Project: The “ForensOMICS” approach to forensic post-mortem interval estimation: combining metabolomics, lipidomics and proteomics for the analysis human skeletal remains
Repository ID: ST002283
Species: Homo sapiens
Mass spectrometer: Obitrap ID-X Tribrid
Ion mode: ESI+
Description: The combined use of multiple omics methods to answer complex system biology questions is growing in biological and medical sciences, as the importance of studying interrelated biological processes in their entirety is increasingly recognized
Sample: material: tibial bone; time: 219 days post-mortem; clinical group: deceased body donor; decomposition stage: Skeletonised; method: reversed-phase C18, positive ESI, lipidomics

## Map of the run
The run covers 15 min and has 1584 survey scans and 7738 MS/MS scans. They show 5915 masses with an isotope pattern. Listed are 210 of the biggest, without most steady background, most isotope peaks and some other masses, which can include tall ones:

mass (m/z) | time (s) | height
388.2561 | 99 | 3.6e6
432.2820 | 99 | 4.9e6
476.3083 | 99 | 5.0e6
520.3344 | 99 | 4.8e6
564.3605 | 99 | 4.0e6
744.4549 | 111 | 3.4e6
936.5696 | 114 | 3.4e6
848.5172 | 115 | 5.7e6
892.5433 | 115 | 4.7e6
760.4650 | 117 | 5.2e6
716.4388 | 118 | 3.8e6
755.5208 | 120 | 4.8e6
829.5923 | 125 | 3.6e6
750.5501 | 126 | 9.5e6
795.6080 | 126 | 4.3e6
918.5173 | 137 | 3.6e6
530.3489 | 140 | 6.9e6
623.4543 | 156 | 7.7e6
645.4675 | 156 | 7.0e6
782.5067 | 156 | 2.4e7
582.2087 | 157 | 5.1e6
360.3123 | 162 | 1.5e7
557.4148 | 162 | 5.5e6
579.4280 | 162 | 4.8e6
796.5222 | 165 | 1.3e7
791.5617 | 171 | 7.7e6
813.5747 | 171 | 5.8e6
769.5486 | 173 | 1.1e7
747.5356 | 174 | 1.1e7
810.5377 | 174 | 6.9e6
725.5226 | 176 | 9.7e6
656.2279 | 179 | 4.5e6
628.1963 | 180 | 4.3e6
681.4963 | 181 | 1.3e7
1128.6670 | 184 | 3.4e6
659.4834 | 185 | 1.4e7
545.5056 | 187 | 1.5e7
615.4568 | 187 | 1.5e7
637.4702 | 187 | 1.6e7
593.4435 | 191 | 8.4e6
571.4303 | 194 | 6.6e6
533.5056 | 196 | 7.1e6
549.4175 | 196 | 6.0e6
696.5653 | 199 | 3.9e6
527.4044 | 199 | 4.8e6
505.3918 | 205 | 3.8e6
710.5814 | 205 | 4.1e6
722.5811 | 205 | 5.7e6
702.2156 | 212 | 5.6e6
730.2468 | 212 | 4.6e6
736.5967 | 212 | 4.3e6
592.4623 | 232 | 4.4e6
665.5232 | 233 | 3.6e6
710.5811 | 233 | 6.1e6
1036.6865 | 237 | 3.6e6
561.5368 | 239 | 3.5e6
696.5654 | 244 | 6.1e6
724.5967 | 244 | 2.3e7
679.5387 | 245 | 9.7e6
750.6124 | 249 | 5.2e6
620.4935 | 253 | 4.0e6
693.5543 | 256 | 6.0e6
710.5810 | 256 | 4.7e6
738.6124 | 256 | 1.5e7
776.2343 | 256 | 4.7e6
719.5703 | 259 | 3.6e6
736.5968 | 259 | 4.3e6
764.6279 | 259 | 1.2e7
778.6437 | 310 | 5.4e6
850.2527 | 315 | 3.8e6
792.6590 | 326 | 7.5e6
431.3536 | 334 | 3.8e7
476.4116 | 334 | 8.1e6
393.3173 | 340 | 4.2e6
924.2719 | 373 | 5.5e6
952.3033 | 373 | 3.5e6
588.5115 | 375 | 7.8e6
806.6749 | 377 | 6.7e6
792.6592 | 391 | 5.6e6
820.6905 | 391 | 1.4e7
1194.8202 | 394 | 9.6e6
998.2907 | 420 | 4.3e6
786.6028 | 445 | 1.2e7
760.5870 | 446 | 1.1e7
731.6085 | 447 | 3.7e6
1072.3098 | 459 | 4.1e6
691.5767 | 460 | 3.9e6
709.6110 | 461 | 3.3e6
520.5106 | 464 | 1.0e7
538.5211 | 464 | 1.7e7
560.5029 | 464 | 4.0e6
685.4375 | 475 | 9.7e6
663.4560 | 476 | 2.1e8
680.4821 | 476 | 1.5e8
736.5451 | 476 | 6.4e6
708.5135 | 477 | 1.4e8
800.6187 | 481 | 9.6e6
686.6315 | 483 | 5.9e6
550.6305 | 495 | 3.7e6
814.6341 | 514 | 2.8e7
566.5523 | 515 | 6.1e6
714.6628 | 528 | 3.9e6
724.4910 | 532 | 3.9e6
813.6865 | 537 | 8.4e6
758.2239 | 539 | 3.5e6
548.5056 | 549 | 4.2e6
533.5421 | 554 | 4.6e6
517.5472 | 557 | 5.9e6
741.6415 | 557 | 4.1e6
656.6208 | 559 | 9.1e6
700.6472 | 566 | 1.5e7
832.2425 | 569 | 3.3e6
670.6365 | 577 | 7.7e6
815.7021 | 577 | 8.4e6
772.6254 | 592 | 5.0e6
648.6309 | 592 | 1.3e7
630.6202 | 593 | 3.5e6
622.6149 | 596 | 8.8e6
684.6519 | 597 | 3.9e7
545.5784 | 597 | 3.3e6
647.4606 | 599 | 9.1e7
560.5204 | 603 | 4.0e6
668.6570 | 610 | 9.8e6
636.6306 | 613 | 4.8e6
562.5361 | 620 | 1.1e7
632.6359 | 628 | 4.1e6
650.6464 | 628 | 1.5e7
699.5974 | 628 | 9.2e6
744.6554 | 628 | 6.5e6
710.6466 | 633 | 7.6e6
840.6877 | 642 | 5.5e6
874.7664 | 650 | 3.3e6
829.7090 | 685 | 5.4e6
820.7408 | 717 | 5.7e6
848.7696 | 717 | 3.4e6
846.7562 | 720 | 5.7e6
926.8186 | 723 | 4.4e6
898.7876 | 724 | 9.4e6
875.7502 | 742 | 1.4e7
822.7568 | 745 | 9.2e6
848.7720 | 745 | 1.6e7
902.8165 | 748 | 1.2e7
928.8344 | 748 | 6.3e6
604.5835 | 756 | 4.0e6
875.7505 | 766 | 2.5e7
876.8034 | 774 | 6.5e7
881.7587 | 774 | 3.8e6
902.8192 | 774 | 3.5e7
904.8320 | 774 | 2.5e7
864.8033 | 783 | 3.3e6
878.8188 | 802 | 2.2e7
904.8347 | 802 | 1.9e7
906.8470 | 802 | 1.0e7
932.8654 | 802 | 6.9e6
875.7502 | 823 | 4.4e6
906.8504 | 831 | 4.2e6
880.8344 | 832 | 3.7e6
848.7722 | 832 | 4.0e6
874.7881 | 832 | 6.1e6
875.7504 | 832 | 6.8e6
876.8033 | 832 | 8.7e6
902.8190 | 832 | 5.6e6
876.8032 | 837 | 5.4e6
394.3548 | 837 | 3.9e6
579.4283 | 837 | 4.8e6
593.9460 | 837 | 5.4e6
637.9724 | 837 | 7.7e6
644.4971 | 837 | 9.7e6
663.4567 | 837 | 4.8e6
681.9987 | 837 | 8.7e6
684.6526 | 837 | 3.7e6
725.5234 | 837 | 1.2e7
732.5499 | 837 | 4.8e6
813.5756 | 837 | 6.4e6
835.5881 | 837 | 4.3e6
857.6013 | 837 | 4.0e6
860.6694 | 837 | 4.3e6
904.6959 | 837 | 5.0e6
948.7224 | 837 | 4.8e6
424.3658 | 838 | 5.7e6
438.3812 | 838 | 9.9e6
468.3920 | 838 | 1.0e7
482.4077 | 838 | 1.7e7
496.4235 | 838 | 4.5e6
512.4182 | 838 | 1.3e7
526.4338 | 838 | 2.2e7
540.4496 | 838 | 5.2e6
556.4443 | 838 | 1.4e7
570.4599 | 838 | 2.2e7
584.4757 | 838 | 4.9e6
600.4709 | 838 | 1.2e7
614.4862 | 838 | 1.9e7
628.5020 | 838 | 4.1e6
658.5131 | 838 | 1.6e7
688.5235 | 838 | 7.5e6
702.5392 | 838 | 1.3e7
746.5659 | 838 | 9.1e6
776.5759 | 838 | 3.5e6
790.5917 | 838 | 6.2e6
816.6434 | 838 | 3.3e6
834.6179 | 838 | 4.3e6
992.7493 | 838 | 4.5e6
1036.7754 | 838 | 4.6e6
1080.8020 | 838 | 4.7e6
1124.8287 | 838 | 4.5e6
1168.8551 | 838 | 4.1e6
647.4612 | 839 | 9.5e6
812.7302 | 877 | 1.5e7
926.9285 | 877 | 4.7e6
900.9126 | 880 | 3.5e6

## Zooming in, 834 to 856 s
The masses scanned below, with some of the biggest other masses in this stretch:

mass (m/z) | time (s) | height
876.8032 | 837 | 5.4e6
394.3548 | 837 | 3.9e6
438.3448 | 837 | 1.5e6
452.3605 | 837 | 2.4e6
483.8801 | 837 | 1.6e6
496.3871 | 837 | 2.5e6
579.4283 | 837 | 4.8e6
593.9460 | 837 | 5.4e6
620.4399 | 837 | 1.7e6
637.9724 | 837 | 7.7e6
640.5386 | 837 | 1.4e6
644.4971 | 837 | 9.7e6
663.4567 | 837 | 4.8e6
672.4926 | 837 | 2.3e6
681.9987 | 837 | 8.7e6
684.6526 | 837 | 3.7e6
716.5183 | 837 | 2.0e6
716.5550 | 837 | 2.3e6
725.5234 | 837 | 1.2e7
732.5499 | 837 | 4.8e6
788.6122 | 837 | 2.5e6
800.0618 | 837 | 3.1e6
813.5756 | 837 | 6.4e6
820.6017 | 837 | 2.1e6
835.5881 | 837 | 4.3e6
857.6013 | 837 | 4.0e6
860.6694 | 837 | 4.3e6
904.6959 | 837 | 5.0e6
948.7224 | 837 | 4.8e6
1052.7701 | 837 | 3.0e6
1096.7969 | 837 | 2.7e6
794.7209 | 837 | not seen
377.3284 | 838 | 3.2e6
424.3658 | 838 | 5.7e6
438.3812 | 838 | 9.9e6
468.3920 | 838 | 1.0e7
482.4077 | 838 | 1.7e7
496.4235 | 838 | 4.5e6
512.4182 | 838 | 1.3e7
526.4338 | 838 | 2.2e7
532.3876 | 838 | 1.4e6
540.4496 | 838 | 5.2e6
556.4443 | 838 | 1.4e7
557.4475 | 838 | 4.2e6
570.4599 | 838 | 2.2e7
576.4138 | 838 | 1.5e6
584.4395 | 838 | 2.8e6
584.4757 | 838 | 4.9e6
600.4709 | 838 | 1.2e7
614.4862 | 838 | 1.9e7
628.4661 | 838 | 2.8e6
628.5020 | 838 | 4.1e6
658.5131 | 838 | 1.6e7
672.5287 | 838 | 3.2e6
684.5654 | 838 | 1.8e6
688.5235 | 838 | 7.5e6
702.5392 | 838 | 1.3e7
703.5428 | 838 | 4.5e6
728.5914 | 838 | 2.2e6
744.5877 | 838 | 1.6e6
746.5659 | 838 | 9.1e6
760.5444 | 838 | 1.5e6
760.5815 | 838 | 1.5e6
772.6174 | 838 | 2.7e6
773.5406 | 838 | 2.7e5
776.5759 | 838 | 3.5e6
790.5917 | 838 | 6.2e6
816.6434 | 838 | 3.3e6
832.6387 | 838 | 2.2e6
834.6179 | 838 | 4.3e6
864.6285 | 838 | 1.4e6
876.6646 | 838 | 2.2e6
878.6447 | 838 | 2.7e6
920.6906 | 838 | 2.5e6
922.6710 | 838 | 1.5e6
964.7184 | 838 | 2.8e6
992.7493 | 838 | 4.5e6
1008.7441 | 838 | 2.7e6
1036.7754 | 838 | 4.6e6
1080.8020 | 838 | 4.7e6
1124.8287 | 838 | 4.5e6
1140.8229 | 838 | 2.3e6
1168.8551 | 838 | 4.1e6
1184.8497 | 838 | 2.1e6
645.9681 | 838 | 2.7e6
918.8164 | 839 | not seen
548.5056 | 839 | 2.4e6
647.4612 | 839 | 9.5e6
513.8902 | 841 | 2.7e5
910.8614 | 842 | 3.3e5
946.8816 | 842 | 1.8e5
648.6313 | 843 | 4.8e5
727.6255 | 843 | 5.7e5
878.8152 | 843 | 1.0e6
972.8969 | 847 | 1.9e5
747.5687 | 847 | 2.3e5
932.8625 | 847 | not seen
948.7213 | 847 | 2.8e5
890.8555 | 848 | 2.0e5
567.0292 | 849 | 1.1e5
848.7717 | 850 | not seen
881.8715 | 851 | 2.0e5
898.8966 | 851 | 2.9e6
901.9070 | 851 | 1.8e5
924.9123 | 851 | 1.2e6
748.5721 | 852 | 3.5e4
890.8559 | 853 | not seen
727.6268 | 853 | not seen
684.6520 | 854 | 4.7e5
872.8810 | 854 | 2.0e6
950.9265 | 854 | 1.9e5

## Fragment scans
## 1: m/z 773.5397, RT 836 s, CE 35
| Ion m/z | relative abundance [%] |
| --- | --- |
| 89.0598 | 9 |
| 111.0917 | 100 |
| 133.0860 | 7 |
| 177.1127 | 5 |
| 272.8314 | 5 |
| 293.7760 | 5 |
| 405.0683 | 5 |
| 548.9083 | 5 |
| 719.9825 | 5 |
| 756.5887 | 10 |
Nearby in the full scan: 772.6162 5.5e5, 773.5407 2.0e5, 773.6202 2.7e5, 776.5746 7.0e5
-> Low-mass fragments fit 111.0917 C6H11N2+, 89.0598 C4H9O2+. The spectrum may be mixed.

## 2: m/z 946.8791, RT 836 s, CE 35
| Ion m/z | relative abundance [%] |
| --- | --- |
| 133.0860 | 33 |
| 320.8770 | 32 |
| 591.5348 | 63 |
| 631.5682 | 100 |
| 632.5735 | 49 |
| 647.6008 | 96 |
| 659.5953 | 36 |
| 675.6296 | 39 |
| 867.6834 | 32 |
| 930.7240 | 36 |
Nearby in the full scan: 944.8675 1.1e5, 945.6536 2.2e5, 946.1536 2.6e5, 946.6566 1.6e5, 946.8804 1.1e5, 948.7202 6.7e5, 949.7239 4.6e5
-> Ion formula probably C60H116NO6+.

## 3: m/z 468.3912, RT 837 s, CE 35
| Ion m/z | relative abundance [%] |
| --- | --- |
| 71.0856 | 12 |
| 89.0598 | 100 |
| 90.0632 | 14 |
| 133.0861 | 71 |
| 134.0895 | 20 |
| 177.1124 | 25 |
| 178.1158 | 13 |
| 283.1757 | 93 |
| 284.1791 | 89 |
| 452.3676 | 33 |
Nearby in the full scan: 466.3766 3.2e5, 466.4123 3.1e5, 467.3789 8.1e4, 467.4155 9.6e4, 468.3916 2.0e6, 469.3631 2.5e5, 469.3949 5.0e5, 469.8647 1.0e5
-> C24H54NO7+; most likely C24H50O7 as [M+NH4]+. No structure assigned. Estimated probability 0.80. Class: Organooxygen compounds.
Ranked candidates for C24H50O7 [M+NH4]+: 13% Hexaethylene glycol monododecyl ether, CCCCCCCCCCCCOCCOCCOCCOCCOCCOCCO; 6% CCCCCCCCCCC(C)OCCOCCOCCOCCOCCOCCO (in silico); 6% CCCCCCCC(CCCC)OCCOCCOCCOCCOCCOCCO; 3% CCCCCCCCCC(CC)OCCOCCOCCOCCOCCOCCO (in silico); 72% none of these

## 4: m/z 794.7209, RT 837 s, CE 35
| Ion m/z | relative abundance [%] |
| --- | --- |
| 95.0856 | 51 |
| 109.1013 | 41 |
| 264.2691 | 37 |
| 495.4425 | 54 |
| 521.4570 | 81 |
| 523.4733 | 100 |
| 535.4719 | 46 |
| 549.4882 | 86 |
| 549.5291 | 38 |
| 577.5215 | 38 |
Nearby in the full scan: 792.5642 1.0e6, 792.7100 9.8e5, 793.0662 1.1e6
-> Low-mass fragments fit 109.1013 C8H13+, 95.0856 C7H11+.

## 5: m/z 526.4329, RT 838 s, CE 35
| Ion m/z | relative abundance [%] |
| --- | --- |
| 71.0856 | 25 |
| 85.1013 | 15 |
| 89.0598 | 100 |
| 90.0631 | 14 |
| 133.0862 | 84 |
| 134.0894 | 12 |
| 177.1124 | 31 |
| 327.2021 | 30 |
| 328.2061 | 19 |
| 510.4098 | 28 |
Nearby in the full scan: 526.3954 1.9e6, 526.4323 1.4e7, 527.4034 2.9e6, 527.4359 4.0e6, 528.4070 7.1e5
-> C27H60NO8+; most likely C27H56O8 as [M+NH4]+. No structure assigned. Estimated probability 0.92. Class: Organooxygen compounds.
Ranked candidates for C27H56O8 [M+NH4]+: 19% CCCCCCCCCCCCCOCCOCCOCCOCCOCCOCCOCCO; 10% CCCCCCCCCCCC(C)OCCOCCOCCOCCOCCOCCOCCO (in silico); 71% none of these

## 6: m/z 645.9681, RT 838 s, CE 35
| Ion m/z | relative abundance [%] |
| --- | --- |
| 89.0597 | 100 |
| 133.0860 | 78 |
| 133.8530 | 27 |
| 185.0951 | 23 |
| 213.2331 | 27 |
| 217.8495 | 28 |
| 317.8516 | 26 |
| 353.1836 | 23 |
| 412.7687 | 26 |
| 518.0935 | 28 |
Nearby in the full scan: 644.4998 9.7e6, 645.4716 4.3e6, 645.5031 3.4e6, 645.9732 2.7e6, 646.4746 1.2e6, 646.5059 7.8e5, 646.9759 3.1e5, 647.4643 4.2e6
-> Low-mass fragments fit 89.0597 C4H9O2+. The spectrum may be mixed.

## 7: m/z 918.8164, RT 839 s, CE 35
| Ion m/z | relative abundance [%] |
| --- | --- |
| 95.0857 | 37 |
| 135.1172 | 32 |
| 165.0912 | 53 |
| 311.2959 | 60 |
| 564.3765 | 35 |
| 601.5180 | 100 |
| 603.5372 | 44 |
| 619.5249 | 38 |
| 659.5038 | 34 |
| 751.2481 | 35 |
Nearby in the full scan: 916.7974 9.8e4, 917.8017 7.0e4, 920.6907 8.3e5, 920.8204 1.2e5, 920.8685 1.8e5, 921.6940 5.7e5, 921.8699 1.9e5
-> Composition C57H108NO7+; not identified further. Estimated probability 0.93. Class: Glycerolipids. A better scan would help confirm this.

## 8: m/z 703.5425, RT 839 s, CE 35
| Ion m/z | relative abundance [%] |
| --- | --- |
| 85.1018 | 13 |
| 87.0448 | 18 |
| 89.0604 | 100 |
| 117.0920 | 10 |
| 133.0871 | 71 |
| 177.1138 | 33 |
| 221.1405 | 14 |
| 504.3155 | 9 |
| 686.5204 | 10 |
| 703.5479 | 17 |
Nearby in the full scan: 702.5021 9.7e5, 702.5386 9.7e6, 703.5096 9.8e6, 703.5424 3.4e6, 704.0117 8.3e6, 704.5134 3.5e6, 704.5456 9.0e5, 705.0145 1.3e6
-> Low-mass fragments fit 89.0604 C4H9O2+, 85.1018 C6H13+. The spectrum may be mixed.

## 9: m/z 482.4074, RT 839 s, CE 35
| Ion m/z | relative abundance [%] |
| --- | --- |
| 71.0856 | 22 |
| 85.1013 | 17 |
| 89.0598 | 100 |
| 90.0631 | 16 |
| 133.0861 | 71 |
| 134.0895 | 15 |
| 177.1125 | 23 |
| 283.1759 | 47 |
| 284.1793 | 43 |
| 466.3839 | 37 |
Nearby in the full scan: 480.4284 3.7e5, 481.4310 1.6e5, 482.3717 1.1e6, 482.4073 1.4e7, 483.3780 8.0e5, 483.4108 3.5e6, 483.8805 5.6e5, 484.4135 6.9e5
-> C25H56NO7+; most likely C25H52O7 as [M+NH4]+. No structure assigned. Estimated probability 0.79.
Ranked candidates for C25H52O7 [M+NH4]+: 13% CCCCCCCCCCCCCOCCOCCOCCOCCOCCOCCO; 7% CCCCCCCCCCCC(C)OCCOCCOCCOCCOCCOCCO (in silico); 80% none of these

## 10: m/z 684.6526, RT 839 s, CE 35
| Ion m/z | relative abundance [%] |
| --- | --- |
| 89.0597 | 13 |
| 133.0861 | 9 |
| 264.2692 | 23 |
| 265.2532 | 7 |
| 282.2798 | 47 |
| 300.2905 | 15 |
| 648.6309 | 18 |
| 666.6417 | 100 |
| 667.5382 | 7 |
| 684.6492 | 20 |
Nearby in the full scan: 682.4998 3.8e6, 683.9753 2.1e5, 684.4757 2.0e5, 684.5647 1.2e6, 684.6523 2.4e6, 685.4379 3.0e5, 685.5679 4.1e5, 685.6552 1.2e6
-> C42H86NO5+; most likely C42H85NO5 as [M+H]+. No structure assigned. Estimated probability 0.97.

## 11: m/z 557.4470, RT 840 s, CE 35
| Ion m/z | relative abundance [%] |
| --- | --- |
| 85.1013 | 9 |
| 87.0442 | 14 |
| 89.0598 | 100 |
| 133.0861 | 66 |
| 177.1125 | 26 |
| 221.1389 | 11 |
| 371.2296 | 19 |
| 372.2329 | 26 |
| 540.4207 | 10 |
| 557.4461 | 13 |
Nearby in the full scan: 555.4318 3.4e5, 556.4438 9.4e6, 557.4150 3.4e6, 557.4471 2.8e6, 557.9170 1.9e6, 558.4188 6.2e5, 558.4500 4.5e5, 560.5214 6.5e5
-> Low-mass fragments fit 89.0598 C4H9O2+, 87.0442 C4H7O2+, 85.1013 C6H13+. The spectrum may be mixed.

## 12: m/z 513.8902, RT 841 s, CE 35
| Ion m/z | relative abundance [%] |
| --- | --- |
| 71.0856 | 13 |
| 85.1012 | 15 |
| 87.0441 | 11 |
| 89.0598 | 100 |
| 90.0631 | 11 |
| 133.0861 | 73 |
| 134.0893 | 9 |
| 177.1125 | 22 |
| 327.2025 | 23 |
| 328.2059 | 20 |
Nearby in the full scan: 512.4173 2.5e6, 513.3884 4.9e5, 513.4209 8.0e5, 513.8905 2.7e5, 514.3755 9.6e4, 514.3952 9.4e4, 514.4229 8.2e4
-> Low-mass fragments fit 89.0598 C4H9O2+, 87.0441 C4H7O2+, 85.1012 C6H13+, 71.0856 C5H11+. The spectrum may be mixed.

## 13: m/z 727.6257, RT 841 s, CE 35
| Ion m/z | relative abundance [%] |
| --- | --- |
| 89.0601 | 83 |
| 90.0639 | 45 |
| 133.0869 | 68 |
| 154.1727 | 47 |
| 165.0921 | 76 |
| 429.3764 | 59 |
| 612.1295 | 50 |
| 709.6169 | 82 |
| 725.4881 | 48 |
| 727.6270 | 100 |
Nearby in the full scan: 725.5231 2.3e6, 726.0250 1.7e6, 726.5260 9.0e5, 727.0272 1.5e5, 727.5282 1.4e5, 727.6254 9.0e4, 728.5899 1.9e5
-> Ion formula probably C47H83O5+. The spectrum may be mixed.

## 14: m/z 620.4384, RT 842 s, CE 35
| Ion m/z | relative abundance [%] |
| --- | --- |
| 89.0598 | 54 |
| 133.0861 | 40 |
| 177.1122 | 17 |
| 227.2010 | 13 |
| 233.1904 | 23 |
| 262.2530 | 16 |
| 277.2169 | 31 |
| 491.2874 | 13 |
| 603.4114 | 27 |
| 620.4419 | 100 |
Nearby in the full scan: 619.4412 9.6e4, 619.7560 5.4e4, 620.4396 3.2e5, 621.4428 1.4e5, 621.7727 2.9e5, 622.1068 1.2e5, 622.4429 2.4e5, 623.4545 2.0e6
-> Mass differences fit NH3 to 603.4114. Low-mass fragments fit 89.0598 C4H9O2+.

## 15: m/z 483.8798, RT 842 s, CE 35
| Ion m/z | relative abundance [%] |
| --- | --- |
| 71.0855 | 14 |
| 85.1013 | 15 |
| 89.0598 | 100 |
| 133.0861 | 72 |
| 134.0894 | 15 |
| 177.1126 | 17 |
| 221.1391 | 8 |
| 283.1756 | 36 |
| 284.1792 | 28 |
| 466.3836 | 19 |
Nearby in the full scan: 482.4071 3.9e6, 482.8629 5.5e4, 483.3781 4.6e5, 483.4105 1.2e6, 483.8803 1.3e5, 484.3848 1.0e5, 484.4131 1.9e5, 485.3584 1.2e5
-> Low-mass fragments fit 89.0598 C4H9O2+, 85.1013 C6H13+, 71.0855 C5H11+. The spectrum may be mixed.

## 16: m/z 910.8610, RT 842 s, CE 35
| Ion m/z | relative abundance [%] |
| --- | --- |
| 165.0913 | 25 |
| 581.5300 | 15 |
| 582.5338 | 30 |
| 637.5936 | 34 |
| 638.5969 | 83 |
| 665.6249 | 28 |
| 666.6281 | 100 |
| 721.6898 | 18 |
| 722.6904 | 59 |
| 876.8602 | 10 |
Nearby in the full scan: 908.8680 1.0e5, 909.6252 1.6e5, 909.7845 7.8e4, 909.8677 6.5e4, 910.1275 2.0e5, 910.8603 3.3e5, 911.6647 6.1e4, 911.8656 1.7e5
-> Low-mass fragments fit 165.0913 C10H13O2+.

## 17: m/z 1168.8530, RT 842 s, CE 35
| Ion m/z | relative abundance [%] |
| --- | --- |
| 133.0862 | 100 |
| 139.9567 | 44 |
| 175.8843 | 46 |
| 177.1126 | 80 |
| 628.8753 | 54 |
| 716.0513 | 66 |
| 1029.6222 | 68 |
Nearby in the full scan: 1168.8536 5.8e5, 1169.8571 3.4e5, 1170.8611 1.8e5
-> Ion formula probably C58H122NO21+. Some main peaks are unassigned, so the spectrum may be mixed.

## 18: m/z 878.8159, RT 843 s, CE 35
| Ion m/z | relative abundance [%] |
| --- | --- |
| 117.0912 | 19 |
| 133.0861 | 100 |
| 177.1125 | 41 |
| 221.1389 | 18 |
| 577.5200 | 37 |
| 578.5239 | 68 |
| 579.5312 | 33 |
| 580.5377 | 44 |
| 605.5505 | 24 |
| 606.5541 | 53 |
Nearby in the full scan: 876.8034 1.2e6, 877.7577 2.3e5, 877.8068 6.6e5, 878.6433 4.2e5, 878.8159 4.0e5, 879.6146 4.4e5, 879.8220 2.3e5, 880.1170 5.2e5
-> C55H108NO6+; most likely C55H104O6 as [M+NH4]+. No structure assigned. Estimated probability 0.90. Class: Glycerolipids. The spectrum may be mixed.

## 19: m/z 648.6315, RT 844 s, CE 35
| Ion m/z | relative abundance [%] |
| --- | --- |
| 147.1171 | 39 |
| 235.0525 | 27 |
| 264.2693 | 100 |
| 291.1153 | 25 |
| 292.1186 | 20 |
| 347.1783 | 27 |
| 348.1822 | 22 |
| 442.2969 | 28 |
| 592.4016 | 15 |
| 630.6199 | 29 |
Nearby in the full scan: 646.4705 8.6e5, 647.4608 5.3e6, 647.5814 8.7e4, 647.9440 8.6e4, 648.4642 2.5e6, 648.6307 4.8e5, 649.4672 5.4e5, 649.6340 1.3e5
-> C42H82NO3+; most likely C42H81NO3 as [M+H]+. No structure assigned. The spectrum may be mixed.

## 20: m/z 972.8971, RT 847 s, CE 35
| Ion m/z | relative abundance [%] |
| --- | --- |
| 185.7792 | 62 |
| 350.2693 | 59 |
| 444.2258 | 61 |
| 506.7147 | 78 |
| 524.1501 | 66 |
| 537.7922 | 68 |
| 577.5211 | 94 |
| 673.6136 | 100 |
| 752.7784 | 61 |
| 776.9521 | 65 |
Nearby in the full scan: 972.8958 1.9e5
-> Composition C62H118NO6+; not identified further. Some main peaks are unassigned, so the spectrum may be mixed.

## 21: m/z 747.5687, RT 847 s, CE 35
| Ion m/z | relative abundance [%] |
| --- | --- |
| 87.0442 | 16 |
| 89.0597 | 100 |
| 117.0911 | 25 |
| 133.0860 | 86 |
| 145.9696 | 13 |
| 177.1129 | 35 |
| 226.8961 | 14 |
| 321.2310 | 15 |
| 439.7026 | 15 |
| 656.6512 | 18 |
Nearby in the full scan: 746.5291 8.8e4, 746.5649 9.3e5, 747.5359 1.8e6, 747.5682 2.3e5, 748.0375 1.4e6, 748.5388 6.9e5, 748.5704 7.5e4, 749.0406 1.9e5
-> Low-mass fragments fit 117.0911 C6H13O2+, 89.0597 C4H9O2+, 87.0442 C4H7O2+. The spectrum may be mixed.

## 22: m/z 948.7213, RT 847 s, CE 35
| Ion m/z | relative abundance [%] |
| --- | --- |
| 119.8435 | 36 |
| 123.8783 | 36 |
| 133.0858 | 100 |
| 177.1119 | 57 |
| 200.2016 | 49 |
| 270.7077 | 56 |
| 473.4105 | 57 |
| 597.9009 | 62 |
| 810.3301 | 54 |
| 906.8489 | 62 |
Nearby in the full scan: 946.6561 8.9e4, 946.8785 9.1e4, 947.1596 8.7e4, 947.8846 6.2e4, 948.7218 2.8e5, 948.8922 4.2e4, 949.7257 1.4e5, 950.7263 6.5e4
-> Ion formula probably C48H102NO16+. A better scan would help confirm this. Some main peaks are unassigned, so the spectrum may be mixed.

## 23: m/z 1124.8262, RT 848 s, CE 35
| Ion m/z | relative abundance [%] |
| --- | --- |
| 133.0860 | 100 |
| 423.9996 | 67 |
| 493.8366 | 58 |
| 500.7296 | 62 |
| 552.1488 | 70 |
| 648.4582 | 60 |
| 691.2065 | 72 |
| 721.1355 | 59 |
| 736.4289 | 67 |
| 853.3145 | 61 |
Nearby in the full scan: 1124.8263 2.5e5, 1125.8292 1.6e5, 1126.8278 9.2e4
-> Ion formula probably C56H118NO20+. A better scan would help confirm this. Some main peaks are unassigned, so the spectrum may be mixed.

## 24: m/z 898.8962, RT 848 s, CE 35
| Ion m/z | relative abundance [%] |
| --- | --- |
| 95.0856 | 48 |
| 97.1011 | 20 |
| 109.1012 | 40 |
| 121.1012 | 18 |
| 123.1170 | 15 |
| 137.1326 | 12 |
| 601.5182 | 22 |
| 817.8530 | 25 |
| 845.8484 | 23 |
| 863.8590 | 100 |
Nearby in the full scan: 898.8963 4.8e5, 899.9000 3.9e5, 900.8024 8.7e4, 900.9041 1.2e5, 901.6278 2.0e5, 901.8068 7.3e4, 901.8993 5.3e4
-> Mass differences fit H2O + NH3 to 863.8590. C60H116NO3+; most likely C60H112O3 as [M+NH4]+. No structure assigned. Estimated probability 0.84.

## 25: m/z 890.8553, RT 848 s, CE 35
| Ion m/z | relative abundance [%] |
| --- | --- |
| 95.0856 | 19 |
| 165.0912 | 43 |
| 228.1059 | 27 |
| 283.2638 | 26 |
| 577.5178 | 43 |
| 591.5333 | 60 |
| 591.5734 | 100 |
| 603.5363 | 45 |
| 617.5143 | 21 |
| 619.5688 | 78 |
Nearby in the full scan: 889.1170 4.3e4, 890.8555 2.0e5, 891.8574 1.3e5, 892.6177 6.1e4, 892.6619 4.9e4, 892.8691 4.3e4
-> C57H112NO5+; most likely C57H108O5 as [M+NH4]+. No structure assigned. Estimated probability 0.89. Class: Glycerolipids.

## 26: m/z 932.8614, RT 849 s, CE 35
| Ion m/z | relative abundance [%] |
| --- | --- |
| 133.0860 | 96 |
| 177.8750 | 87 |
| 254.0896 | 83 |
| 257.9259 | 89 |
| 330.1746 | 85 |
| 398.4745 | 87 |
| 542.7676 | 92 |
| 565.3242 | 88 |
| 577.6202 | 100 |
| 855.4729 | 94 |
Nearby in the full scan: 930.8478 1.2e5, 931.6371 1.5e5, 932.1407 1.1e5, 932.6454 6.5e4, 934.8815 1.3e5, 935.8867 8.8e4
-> Ion formula probably C59H112NO6+. The selected precursor is its M+2 isotope peak.

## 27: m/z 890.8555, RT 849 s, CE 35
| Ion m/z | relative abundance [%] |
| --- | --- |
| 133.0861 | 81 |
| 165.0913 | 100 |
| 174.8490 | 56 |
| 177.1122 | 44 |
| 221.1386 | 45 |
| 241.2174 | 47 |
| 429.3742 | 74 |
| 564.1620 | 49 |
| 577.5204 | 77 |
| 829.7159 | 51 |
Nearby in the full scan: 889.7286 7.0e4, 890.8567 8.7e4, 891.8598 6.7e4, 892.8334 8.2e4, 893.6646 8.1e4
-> C57H112NO5+; most likely C57H108O5 as [M+NH4]+. No structure assigned. Estimated probability 0.92. Class: Glycerolipids. A better scan would help confirm this.

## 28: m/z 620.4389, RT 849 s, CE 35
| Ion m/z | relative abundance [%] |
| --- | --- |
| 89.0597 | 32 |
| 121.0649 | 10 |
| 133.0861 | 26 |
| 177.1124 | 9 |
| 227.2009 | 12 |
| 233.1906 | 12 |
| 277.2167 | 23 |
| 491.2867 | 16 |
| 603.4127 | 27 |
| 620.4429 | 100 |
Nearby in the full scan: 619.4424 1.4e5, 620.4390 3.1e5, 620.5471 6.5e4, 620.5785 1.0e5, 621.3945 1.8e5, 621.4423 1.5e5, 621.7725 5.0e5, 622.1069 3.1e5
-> Mass differences fit NH3 to 603.4127. Low-mass fragments fit 121.0649 C8H9O+, 89.0597 C4H9O2+. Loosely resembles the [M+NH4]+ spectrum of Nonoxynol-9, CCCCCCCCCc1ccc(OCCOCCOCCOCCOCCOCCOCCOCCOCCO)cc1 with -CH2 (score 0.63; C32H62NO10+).

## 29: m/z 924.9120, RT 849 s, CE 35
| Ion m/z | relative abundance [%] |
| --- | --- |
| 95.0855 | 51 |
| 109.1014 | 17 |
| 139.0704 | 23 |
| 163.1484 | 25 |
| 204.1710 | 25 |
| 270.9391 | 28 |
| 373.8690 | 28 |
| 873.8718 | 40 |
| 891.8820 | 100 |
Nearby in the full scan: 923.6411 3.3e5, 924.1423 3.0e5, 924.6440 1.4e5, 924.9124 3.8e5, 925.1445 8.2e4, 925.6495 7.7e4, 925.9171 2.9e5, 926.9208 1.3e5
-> Low-mass fragments fit 163.1484 C12H19+, 109.1014 C8H13+, 95.0855 C7H11+.

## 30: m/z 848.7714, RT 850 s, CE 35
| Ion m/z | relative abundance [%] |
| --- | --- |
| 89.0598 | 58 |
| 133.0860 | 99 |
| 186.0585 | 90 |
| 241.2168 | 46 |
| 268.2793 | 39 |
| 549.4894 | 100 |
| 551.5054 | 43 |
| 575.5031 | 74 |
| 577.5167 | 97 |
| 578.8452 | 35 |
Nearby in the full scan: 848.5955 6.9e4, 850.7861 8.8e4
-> Composition C53H102NO6+; not identified further. Estimated probability 1.00. Class: Glycerolipids.

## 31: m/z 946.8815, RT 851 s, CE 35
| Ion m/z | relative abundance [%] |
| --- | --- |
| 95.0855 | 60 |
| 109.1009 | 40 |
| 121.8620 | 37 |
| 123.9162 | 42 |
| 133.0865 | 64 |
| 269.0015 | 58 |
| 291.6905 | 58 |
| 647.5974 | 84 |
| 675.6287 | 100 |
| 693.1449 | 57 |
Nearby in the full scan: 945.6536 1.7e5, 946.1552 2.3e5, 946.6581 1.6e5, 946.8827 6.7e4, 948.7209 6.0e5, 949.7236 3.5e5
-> Ion formula probably C60H116NO6+. The spectrum may be mixed.

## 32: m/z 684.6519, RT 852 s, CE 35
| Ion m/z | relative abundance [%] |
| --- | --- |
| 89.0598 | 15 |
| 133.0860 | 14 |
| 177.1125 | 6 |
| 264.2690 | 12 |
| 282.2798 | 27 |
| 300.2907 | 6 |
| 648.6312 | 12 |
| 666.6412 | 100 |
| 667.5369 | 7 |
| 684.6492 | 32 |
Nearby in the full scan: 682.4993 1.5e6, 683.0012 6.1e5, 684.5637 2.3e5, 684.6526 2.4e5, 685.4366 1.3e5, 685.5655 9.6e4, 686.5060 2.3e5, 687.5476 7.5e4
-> Mass differences fit H2O to 666.6412, 2 H2O to 648.6312. C42H86NO5+; most likely C42H85NO5 as [M+H]+. No structure assigned. Estimated probability 0.98. Class: Sphingolipids.

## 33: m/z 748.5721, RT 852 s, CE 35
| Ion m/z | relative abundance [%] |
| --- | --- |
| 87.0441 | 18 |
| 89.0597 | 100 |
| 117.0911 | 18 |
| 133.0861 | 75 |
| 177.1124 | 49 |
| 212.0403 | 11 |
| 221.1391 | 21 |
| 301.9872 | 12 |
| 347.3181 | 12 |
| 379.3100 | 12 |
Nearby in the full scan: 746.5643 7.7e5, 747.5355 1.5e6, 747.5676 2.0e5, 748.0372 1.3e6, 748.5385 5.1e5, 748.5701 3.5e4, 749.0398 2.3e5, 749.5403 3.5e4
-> Low-mass fragments fit 117.0911 C6H13O2+, 89.0597 C4H9O2+, 87.0441 C4H7O2+. The spectrum may be mixed.

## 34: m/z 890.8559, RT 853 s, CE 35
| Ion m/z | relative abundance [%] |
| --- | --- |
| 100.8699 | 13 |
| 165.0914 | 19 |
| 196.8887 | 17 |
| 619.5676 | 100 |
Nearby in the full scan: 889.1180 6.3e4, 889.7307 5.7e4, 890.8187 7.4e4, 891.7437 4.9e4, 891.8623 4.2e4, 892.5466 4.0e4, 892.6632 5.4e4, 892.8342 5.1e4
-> Ion formula probably C57H112NO5+.

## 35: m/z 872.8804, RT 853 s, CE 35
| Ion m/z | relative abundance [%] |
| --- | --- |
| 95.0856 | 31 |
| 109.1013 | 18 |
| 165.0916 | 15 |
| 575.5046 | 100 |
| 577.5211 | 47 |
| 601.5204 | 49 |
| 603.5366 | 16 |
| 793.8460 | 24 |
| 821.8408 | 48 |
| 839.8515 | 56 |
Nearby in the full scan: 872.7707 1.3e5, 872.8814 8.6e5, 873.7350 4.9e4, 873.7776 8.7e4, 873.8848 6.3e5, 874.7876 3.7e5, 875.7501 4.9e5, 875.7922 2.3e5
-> Low-mass fragments fit 165.0916 C10H13O2+, 109.1013 C8H13+, 95.0856 C7H11+.

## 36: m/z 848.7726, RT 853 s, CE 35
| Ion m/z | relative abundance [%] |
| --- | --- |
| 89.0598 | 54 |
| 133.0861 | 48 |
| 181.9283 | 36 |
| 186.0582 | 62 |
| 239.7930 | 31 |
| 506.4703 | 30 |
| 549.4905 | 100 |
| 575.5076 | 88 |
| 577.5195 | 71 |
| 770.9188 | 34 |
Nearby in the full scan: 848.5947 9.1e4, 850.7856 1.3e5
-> triacylglycerol; TG 50:2; C53H98O6; [M+NH4]+.

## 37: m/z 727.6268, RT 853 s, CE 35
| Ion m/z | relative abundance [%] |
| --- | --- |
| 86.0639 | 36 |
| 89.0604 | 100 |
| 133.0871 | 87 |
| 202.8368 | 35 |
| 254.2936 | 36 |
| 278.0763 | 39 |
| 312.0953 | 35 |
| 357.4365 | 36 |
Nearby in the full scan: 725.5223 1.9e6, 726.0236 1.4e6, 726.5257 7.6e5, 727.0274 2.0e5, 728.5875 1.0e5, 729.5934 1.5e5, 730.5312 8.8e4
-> Ion formula probably C47H83O5+. A better scan would help confirm this.

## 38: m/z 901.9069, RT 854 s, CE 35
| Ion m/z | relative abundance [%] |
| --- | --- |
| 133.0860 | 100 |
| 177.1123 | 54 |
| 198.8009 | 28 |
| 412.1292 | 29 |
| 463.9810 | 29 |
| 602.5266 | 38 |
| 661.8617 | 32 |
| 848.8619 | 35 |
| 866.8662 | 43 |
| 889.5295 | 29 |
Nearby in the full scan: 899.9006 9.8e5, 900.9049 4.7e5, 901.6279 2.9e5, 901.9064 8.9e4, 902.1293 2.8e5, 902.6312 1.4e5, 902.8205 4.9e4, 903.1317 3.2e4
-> Mass differences fit H2O + NH3 to 866.8662. The spectrum may be mixed.

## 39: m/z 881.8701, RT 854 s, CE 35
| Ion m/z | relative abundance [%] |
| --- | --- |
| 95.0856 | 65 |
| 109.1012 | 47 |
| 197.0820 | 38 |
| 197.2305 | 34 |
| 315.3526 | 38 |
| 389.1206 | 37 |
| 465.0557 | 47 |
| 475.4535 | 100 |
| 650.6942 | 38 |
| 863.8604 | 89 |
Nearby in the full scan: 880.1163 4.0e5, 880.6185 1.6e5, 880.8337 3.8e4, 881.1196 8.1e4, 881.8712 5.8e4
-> Mass differences fit H2O to 863.8604. Composition C60H113O3+; not identified further. Another ion of the same compound would help confirm this.

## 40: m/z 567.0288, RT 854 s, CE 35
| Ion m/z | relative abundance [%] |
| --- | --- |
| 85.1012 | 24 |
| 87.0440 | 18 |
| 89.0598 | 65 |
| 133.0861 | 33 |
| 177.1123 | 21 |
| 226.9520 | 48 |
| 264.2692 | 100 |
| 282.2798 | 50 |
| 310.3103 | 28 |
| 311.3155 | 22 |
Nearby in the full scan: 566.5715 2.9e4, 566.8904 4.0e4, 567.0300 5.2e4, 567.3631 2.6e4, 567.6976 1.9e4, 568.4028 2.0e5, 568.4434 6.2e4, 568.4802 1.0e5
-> Low-mass fragments fit 89.0598 C4H9O2+, 87.0440 C4H7O2+, 85.1012 C6H13+. The spectrum may be mixed.

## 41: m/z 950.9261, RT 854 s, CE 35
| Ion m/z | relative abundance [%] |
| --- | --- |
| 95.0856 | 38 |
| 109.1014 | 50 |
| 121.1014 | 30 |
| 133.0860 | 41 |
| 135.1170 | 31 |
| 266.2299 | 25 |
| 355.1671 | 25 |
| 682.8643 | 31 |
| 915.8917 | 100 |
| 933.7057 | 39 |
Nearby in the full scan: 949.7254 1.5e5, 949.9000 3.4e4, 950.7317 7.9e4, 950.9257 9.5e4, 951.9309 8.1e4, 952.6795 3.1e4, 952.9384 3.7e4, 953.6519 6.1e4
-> Low-mass fragments fit 135.1170 C10H15+, 121.1014 C9H13+, 109.1014 C8H13+, 95.0856 C7H11+.

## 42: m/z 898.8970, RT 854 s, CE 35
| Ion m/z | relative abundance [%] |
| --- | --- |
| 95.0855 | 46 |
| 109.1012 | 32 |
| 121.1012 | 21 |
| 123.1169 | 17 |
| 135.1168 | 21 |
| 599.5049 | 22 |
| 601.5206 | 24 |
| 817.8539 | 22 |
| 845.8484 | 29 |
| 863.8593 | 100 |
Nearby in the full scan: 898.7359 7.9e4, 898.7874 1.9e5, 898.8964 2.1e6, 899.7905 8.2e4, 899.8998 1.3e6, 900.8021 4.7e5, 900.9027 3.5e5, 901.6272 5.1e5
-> Mass differences fit H2O + NH3 to 863.8593. C60H116NO3+; most likely C60H112O3 as [M+NH4]+. No structure assigned. Estimated probability 0.84.

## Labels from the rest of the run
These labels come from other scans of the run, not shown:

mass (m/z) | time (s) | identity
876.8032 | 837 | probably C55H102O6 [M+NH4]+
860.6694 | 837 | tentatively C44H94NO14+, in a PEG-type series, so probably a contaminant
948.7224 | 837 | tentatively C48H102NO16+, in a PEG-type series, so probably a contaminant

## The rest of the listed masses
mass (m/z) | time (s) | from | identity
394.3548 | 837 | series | likely an ethoxylated polymer, one of a series 44.026 Da apart in neutral mass
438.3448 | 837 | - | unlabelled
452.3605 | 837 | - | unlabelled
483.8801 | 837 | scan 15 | unlabelled
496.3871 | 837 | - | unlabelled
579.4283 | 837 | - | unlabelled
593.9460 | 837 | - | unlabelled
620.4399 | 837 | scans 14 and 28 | unlabelled
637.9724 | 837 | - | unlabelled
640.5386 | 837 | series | likely an ethoxylated polymer, one of a series 44.026 Da apart in neutral mass
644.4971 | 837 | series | likely an ethoxylated polymer, one of a series 44.026 Da apart in neutral mass
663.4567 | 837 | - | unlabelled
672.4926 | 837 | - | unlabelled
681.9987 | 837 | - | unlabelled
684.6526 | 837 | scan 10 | probably C42H85NO5 [M+H]+
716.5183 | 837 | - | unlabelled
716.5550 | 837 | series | likely an ethoxylated polymer, one of a series 44.026 Da apart in neutral mass
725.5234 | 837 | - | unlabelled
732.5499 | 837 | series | likely an ethoxylated polymer, one of a series 44.026 Da apart in neutral mass
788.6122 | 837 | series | likely an ethoxylated polymer, one of a series 44.026 Da apart in neutral mass
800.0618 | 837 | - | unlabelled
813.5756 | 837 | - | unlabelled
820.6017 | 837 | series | likely an ethoxylated polymer, one of a series 44.026 Da apart in neutral mass
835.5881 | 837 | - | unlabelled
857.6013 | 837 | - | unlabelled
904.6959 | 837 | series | likely an ethoxylated polymer, one of a series 44.026 Da apart in neutral mass
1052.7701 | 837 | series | likely an ethoxylated polymer, one of a series 44.026 Da apart in neutral mass
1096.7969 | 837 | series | likely an ethoxylated polymer, one of a series 44.026 Da apart in neutral mass
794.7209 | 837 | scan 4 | unlabelled
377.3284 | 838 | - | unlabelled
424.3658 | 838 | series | likely an ethoxylated polymer, one of a series 44.026 Da apart in neutral mass
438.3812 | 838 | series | likely an ethoxylated polymer, one of a series 44.026 Da apart in neutral mass
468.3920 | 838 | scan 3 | probably C24H50O7 [M+NH4]+, in a PEG-type series, so probably a contaminant
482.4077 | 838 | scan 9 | probably C25H52O7 [M+NH4]+, in a PEG-type series, so probably a contaminant
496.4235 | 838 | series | likely an ethoxylated polymer, one of a series 44.026 Da apart in neutral mass
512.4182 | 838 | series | likely an ethoxylated polymer, one of a series 44.026 Da apart in neutral mass
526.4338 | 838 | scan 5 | probably C27H56O8 [M+NH4]+, in a PEG-type series, so probably a contaminant
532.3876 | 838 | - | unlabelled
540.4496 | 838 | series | likely an ethoxylated polymer, one of a series 44.026 Da apart in neutral mass
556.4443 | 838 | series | likely an ethoxylated polymer, one of a series 44.026 Da apart in neutral mass
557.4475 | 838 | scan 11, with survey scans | probably an isotope peak of 556.4443
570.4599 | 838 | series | likely an ethoxylated polymer, one of a series 44.026 Da apart in neutral mass
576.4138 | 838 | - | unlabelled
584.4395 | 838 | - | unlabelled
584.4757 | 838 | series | likely an ethoxylated polymer, one of a series 44.026 Da apart in neutral mass
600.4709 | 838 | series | likely an ethoxylated polymer, one of a series 44.026 Da apart in neutral mass
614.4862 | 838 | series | likely an ethoxylated polymer, one of a series 44.026 Da apart in neutral mass
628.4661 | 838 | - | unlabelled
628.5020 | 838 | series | likely an ethoxylated polymer, one of a series 44.026 Da apart in neutral mass
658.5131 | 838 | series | likely an ethoxylated polymer, one of a series 44.026 Da apart in neutral mass
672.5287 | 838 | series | likely an ethoxylated polymer, one of a series 44.026 Da apart in neutral mass
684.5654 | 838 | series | likely an ethoxylated polymer, one of a series 44.026 Da apart in neutral mass
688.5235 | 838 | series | likely an ethoxylated polymer, one of a series 44.026 Da apart in neutral mass
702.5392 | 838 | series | likely an ethoxylated polymer, one of a series 44.026 Da apart in neutral mass
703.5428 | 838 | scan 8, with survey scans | probably an isotope peak of 702.5392
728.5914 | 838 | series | likely an ethoxylated polymer, one of a series 44.026 Da apart in neutral mass
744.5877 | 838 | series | likely an ethoxylated polymer, one of a series 44.026 Da apart in neutral mass
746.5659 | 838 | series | likely an ethoxylated polymer, one of a series 44.026 Da apart in neutral mass
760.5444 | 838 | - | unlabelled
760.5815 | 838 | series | likely an ethoxylated polymer, one of a series 44.026 Da apart in neutral mass
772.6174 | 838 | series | likely an ethoxylated polymer, one of a series 44.026 Da apart in neutral mass
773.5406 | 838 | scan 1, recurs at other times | unlabelled (perhaps background, or a peak's tail)
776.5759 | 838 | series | likely an ethoxylated polymer, one of a series 44.026 Da apart in neutral mass
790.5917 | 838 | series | likely an ethoxylated polymer, one of a series 44.026 Da apart in neutral mass
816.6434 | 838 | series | likely an ethoxylated polymer, one of a series 44.026 Da apart in neutral mass
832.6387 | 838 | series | likely an ethoxylated polymer, one of a series 44.026 Da apart in neutral mass
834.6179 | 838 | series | likely an ethoxylated polymer, one of a series 44.026 Da apart in neutral mass
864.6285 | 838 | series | likely an ethoxylated polymer, one of a series 44.026 Da apart in neutral mass
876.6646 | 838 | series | likely an ethoxylated polymer, one of a series 44.026 Da apart in neutral mass
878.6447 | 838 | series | likely an ethoxylated polymer, one of a series 44.026 Da apart in neutral mass
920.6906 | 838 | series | likely an ethoxylated polymer, one of a series 44.026 Da apart in neutral mass
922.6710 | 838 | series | likely an ethoxylated polymer, one of a series 44.026 Da apart in neutral mass
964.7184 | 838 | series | likely an ethoxylated polymer, one of a series 44.026 Da apart in neutral mass
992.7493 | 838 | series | likely an ethoxylated polymer, one of a series 44.026 Da apart in neutral mass
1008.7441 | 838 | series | likely an ethoxylated polymer, one of a series 44.026 Da apart in neutral mass
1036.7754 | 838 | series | likely an ethoxylated polymer, one of a series 44.026 Da apart in neutral mass
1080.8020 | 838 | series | likely an ethoxylated polymer, one of a series 44.026 Da apart in neutral mass
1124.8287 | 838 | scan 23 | tentatively C56H118NO20+ (the spectrum may be mixed), in a PEG-type series, so probably a contaminant
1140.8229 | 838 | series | likely an ethoxylated polymer, one of a series 44.026 Da apart in neutral mass
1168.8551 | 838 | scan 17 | tentatively C58H122NO21+ (the spectrum may be mixed), in a PEG-type series, so probably a contaminant
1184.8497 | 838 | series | likely an ethoxylated polymer, one of a series 44.026 Da apart in neutral mass
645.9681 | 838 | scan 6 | unlabelled
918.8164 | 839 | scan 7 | probably C57H108NO7+ (not in the survey scan, so doubtful)
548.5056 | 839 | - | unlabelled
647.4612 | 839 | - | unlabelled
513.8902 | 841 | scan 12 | unlabelled
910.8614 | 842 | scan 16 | unlabelled
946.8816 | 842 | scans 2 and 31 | tentatively C60H116NO6+
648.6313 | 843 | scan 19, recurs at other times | probably C42H81NO3 [M+H]+ (the spectrum may be mixed) (perhaps background, or a peak's tail)
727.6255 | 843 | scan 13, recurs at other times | tentatively C47H83O5+ (the spectrum may be mixed) (perhaps background, or a peak's tail)
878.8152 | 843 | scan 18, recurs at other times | probably C55H104O6 [M+NH4]+ (the spectrum may be mixed) (perhaps background, or a peak's tail)
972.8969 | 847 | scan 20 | probably C62H118NO6+ (the spectrum may be mixed)
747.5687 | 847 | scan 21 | unlabelled
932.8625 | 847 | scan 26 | perhaps an isotope peak of C59H112NO6+ (not in the survey scan, so doubtful)
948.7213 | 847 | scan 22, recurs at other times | tentatively C48H102NO16+ (the spectrum may be mixed) (perhaps background, or a peak's tail)
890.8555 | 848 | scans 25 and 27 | probably C57H108O5 [M+NH4]+
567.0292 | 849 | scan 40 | unlabelled
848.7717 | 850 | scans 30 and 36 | TG 50:2, C53H98O6 [M+NH4]+ (not in the survey scan, so doubtful)
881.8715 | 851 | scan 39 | probably C60H113O3+
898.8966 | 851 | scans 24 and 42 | probably C60H112O3 [M+NH4]+
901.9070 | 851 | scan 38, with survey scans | probably an isotope peak of 898.8966
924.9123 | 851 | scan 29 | unlabelled
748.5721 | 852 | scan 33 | unlabelled
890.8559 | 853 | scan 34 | tentatively C57H112NO5+ (not in the survey scan, so doubtful)
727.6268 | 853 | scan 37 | tentatively C47H83O5+ (not in the survey scan, so doubtful)
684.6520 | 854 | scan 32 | probably C42H85NO5 [M+H]+
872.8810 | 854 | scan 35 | unlabelled
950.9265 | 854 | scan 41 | unlabelled